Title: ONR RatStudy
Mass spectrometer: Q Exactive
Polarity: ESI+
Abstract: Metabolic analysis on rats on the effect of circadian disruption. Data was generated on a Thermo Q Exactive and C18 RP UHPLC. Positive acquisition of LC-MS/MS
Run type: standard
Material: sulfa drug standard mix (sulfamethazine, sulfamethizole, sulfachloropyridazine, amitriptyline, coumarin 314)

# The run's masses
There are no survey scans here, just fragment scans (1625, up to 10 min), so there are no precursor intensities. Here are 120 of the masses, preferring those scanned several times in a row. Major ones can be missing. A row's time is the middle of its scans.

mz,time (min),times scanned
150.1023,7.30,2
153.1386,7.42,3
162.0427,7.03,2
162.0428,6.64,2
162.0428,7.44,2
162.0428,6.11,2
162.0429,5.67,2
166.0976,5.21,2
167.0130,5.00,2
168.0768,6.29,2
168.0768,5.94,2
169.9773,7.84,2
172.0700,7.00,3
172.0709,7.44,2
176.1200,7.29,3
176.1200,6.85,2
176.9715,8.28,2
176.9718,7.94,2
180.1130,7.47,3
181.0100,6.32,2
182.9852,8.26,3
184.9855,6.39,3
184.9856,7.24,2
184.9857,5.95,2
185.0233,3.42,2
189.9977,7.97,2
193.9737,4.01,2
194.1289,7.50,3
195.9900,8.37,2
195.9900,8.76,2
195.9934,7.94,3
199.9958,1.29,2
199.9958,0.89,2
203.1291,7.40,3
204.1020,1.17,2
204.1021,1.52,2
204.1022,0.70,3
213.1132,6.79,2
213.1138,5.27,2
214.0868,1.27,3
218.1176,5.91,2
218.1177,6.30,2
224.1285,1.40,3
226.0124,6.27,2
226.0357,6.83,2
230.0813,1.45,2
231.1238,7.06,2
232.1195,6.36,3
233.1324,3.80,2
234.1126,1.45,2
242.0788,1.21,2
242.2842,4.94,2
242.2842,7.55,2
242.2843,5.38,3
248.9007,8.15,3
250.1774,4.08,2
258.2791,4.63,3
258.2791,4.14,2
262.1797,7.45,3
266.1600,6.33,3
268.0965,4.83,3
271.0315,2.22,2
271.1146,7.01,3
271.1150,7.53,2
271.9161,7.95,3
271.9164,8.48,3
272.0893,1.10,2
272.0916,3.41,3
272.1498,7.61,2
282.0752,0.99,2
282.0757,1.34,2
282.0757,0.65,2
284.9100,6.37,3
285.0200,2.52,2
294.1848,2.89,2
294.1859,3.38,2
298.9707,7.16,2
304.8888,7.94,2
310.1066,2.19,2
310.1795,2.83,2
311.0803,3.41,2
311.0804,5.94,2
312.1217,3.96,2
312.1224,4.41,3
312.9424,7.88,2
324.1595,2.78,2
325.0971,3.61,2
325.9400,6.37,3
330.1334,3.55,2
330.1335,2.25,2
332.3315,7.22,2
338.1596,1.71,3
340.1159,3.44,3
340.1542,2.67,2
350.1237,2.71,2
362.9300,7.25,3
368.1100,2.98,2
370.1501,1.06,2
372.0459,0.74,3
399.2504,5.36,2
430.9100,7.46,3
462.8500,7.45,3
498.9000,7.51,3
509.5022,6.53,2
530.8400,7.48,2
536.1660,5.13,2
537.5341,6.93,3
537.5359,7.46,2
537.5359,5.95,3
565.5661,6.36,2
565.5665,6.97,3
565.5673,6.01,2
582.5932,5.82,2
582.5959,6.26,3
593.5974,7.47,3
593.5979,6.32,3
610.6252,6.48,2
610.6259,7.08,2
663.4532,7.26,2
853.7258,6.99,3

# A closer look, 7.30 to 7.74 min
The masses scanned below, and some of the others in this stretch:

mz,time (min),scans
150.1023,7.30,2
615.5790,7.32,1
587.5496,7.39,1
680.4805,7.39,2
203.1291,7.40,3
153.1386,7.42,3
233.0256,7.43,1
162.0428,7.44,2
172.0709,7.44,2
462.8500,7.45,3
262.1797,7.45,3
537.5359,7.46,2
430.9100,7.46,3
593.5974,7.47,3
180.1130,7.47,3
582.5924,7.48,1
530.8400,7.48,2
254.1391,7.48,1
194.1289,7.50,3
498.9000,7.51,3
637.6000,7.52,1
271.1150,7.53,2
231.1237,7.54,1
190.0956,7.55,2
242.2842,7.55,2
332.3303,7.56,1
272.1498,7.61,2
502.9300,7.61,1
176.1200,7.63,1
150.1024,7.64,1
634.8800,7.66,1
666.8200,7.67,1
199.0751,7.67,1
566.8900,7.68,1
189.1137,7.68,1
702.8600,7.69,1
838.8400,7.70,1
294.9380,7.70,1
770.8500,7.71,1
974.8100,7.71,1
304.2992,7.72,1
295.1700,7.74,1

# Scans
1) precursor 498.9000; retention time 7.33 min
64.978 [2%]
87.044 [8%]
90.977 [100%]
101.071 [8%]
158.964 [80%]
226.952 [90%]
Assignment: Reads as salt cluster ion.

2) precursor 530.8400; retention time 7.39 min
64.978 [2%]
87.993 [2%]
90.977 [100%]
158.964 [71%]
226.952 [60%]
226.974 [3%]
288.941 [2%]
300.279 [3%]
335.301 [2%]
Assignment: Probably not a sample metabolite as such: salt cluster ion, C5H9O12Cl2Na7K+.

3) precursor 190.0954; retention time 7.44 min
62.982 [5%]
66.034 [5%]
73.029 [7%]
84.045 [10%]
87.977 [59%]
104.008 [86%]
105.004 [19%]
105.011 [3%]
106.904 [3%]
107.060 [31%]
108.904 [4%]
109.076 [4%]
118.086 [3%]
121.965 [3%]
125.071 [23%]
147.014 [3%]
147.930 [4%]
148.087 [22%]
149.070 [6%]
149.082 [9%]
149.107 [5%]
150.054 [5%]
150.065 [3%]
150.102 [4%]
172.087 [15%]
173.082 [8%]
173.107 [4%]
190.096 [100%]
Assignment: Tentative composition C10H12N3O+. The call may need more than this one scan.

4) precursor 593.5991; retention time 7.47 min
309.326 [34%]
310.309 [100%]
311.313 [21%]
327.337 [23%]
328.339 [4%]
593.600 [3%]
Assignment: Likely CCCCCCCCCCCCCCCCCC(=O)NCCNC(=O)CCCCCCCCCCCCCCCCC or a close isomer (C38H76N2O2, [M+H]+). Class: Fatty Acyls.
Fragment ions: 593.600: C38H77N2O2+ (precursor) | 327.337: C20H43N2O+ | 310.309: C20H40NO+ | 309.326: C20H41N2+

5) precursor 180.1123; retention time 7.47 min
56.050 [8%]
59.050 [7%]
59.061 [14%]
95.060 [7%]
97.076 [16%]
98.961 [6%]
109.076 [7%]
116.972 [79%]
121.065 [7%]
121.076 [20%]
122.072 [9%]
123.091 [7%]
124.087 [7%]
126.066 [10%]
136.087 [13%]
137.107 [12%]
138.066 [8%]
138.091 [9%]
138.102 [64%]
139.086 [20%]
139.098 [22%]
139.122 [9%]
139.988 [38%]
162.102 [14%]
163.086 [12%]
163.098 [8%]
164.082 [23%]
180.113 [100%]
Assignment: C9H14N3O+; most likely C9H13N3O as [M+H]+. No structure assigned.
Fragment ions: 180.113: C9H14N3O+ (precursor) | 164.082: C8H10N3O+ loss of CH4 | 163.086: C9H11N2O+ loss of NH3 | 162.102: C9H12N3+ loss of H2O | 139.086: C7H11N2O+ loss of C2H3N | 138.102: C7H12N3+ loss of C2H2O | 138.091: C8H12NO+ loss of CH2N2 | 138.066: C6H8N3O+ loss of C3H6 | 137.107: C8H13N2+ loss of HNCO | 136.087: C7H10N3+ loss of C2H4O | 126.066: C5H8N3O+ loss of C4H6 | 124.087: C6H10N3+ loss of C3H4O | 123.091: C7H11N2+ loss of C2H3NO | 122.072: C6H8N3+ loss of C3H6O | 121.076: C7H9N2+ loss of C2H5NO | 121.065: C8H9O+ loss of CH5N3 | 109.076: C6H9N2+ loss of C3H5NO | 97.076: C5H9N2+ loss of C4H5NO | 95.060: C5H7N2+ loss of C4H7NO | 59.061: C2H7N2+ | 59.050: C3H7O+ | 56.050: C3H6N+

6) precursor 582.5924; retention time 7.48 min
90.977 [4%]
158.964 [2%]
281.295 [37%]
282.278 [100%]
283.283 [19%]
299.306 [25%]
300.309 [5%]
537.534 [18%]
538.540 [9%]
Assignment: Likely N-[2-(hexadecanoylamino)ethyl]octadecanamide, CCCCCCCCCCCCCCCCCC(=O)NCCNC(=O)CCCCCCCCCCCCCCC or a close isomer (C36H72N2O2, [M+NH4]+).
Fragment ions: 537.534: C34H69N2O2+ loss of C2H7N | 299.306: C18H39N2O+ | 282.278: C18H36NO+ | 281.295: C18H37N2+

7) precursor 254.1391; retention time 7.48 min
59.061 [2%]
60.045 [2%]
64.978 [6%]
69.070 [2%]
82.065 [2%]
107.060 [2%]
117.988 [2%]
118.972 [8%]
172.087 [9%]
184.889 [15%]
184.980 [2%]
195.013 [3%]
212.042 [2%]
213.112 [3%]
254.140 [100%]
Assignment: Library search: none. No formula scored well. Fragments with one fitting formula: 69.070 C5H9+, 60.045 C2H6NO+, 59.061 C2H7N2+.

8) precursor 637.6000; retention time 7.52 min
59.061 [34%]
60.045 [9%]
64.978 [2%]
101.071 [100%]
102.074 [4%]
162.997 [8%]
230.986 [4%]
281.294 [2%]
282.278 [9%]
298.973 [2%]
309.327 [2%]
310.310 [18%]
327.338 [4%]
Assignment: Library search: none. Tentative formulas, best first: C43H77N2O+, score 0.10. Fragments with one fitting formula: 101.071 C4H9N2O+, 60.045 C2H6NO+, 59.061 C2H7N2+.

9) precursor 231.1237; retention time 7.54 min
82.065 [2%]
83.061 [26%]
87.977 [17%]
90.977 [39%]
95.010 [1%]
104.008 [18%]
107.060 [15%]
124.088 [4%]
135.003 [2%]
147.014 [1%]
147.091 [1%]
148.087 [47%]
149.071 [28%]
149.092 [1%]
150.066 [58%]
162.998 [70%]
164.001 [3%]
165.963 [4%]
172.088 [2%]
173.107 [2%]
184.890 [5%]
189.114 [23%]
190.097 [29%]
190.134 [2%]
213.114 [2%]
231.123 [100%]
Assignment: Ion formula C12H15N4O+; adduct and structure open. A better scan would help confirm this.
Fragment ions: 231.123: C12H15N4O+ (precursor) | 190.097: C10H12N3O+ loss of C2H3N | 189.114: C10H13N4+ loss of C2H2O | 150.066: C7H8N3O+ loss of C5H7N | 149.071: C8H9N2O+ loss of C4H6N2 | 148.087: C8H10N3+ loss of C4H5NO | 124.088: C6H10N3+ | 107.060: C6H7N2+ | 83.061: C4H7N2+

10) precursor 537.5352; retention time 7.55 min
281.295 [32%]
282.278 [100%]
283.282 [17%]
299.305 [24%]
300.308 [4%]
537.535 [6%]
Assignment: [M+H]+ of C34H68N2O2; a weak lead is N-[2-(hexadecanoylamino)ethyl]hexadecanamide, CCCCCCCCCCCCCCCC(=O)NCCNC(=O)CCCCCCCCCCCCCCC or something close to it.
Fragment ions: 537.535: C34H69N2O2+ (precursor) | 299.305: C18H39N2O+ | 282.278: C18H36NO+ | 281.295: C18H37N2+

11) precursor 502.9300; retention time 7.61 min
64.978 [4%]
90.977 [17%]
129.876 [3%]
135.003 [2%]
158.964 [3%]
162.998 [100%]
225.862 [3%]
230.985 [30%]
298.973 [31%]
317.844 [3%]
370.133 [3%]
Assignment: Reads as inorganic or metal-containing ion.

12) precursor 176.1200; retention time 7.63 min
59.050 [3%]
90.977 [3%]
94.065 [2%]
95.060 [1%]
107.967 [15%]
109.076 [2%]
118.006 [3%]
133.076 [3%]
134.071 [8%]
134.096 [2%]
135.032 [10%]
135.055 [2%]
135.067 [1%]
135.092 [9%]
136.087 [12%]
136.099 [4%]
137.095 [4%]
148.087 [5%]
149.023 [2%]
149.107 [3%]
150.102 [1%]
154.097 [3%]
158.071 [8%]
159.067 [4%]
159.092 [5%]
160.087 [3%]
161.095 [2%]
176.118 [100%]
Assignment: Tentative composition C10H14N3+.
Fragment ions: 176.118: C10H14N3+ (precursor) | 160.087: C9H10N3+ loss of CH4 | 159.092: C10H11N2+ loss of NH3 | 150.102: C8H12N3+ loss of C2H2 | 149.107: C9H13N2+ loss of HCN | 148.087: C8H10N3+ loss of C2H4 | 136.087: C7H10N3+ loss of C3H4 | 135.092: C8H11N2+ loss of C2H3N | 134.096: C9H12N+ loss of CH2N2 | 134.071: C7H8N3+ loss of C3H6 | 133.076: C8H9N2+ loss of C2H5N | 109.076: C6H9N2+ loss of C4H5N | 95.060: C5H7N2+ loss of C5H7N | 94.065: C6H8N+ loss of C4H6N2

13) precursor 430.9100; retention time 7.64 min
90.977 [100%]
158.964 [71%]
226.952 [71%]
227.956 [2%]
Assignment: Reads as salt cluster ion.

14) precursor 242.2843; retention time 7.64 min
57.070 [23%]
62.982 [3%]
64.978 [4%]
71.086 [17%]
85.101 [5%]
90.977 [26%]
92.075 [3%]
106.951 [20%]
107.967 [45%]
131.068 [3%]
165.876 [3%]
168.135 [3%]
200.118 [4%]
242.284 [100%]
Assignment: Ion formula C16H36N+; adduct and structure open.

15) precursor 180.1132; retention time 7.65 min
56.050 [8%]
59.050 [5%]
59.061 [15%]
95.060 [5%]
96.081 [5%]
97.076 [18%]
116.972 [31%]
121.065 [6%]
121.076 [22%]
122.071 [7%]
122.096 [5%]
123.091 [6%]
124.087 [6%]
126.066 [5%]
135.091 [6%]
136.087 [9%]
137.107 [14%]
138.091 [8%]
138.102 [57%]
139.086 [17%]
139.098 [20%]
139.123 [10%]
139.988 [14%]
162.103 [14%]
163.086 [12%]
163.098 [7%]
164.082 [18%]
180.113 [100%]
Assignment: Tentative composition C9H14N3O+.
Fragment ions: 180.113: C9H14N3O+ (precursor) | 164.082: C8H10N3O+ loss of CH4 | 163.086: C9H11N2O+ loss of NH3 | 162.103: C9H12N3+ loss of H2O | 139.086: C7H11N2O+ loss of C2H3N | 138.102: C7H12N3+ loss of C2H2O | 138.091: C8H12NO+ loss of CH2N2 | 137.107: C8H13N2+ loss of HNCO | 136.087: C7H10N3+ loss of C2H4O | 135.091: C8H11N2+ loss of CH3NO | 126.066: C5H8N3O+ loss of C4H6 | 124.087: C6H10N3+ loss of C3H4O | 123.091: C7H11N2+ loss of C2H3NO | 122.096: C8H12N+ loss of CH2N2O | 122.071: C6H8N3+ loss of C3H6O | 121.076: C7H9N2+ loss of C2H5NO | 121.065: C8H9O+ loss of CH5N3 | 97.076: C5H9N2+ loss of C4H5NO | 96.081: C6H10N+ loss of C3H4N2O | 95.060: C5H7N2+ loss of C4H7NO | 59.061: C2H7N2+ | 59.050: C3H7O+ | 56.050: C3H6N+

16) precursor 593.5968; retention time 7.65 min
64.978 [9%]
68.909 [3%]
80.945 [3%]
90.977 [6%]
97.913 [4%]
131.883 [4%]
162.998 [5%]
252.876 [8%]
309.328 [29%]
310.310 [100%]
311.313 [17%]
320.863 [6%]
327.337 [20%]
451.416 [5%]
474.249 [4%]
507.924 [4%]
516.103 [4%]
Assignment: [M+H]+ of C38H76N2O2; a weak lead is CCCCCCCCCCCCCCCCCC(=O)NCCNC(=O)CCCCCCCCCCCCCCCCC or something close to it. A better scan would help confirm this.
Fragment ions: 327.337: C20H43N2O+ | 310.310: C20H40NO+ | 309.328: C20H41N2+

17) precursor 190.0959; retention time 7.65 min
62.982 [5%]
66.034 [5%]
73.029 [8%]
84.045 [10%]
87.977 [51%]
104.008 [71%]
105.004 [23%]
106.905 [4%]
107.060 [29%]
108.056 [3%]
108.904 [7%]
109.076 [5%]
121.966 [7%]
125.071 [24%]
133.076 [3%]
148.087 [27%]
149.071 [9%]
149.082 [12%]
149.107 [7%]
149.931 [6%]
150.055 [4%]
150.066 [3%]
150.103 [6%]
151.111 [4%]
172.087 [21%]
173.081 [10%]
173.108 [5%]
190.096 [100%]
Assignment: Ion formula C10H12N3O+; adduct and structure open. Possibly formed in the source.

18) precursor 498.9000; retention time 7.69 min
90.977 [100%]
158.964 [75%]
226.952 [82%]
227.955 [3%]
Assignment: Reads as salt cluster ion.

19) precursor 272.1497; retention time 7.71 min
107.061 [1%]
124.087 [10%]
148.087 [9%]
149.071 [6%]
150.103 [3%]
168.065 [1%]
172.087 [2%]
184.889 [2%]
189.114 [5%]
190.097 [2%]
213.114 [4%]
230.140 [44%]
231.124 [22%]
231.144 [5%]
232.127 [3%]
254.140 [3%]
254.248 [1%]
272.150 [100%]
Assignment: Tentative composition C14H18N5O+. This ion alone may not settle the call.
Fragment ions: 272.150: C14H18N5O+ (precursor) | 254.140: C14H16N5+ loss of H2O | 231.124: C12H15N4O+ loss of C2H3N | 230.140: C12H16N5+ loss of C2H2O | 213.114: C12H13N4+ loss of C2H5NO | 189.114: C10H13N4+ loss of C4H5NO | 172.087: C10H10N3+ | 150.103: C8H12N3+ | 149.071: C8H9N2O+ | 148.087: C8H10N3+ | 124.087: C6H10N3+

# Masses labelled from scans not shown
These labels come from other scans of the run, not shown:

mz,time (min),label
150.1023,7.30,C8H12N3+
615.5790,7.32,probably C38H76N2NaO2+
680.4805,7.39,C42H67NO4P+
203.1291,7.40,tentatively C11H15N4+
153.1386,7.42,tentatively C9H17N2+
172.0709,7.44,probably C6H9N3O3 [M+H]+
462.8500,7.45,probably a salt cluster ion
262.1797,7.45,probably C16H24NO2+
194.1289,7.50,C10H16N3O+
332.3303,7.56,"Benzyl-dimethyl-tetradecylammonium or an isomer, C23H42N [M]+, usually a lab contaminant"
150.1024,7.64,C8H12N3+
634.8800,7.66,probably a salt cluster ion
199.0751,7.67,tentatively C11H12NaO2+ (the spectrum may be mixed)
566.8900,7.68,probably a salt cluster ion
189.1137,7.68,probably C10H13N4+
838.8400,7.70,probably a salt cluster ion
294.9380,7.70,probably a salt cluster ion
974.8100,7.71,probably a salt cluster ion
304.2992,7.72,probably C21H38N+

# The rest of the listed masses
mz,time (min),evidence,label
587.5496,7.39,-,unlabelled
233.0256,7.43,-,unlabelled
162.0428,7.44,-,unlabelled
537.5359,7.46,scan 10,"tentatively N-[2-(hexadecanoylamino)ethyl]hexadecanamide or an isomer, C34H68N2O2 [M+H]+, usually a lab contaminant"
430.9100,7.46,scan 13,probably a salt cluster ion
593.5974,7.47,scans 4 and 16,"likely CCCCCCCCCCCCCCCCCC(=O)NCCNC(=O)CCCCCCCCCCCCCCCCC or an isomer, C38H76N2O2 [M+H]+, usually a lab contaminant"
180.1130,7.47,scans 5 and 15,probably C9H13N3O [M+H]+
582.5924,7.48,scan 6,"likely N-[2-(hexadecanoylamino)ethyl]octadecanamide or an isomer, C36H72N2O2 [M+NH4]+, usually a lab contaminant"
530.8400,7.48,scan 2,probably a salt cluster ion
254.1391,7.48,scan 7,unlabelled
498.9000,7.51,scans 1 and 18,probably a salt cluster ion
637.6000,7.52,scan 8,unlabelled
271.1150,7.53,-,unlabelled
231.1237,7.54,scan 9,probably C12H15N4O+
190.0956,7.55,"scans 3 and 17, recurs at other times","tentatively C10H12N3O+ (perhaps background, or a peak's tail)"
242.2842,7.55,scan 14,probably C16H36N+
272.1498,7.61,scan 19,tentatively C14H18N5O+
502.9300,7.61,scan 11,probably an inorganic or metal-containing ion
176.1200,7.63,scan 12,tentatively C10H14N3+
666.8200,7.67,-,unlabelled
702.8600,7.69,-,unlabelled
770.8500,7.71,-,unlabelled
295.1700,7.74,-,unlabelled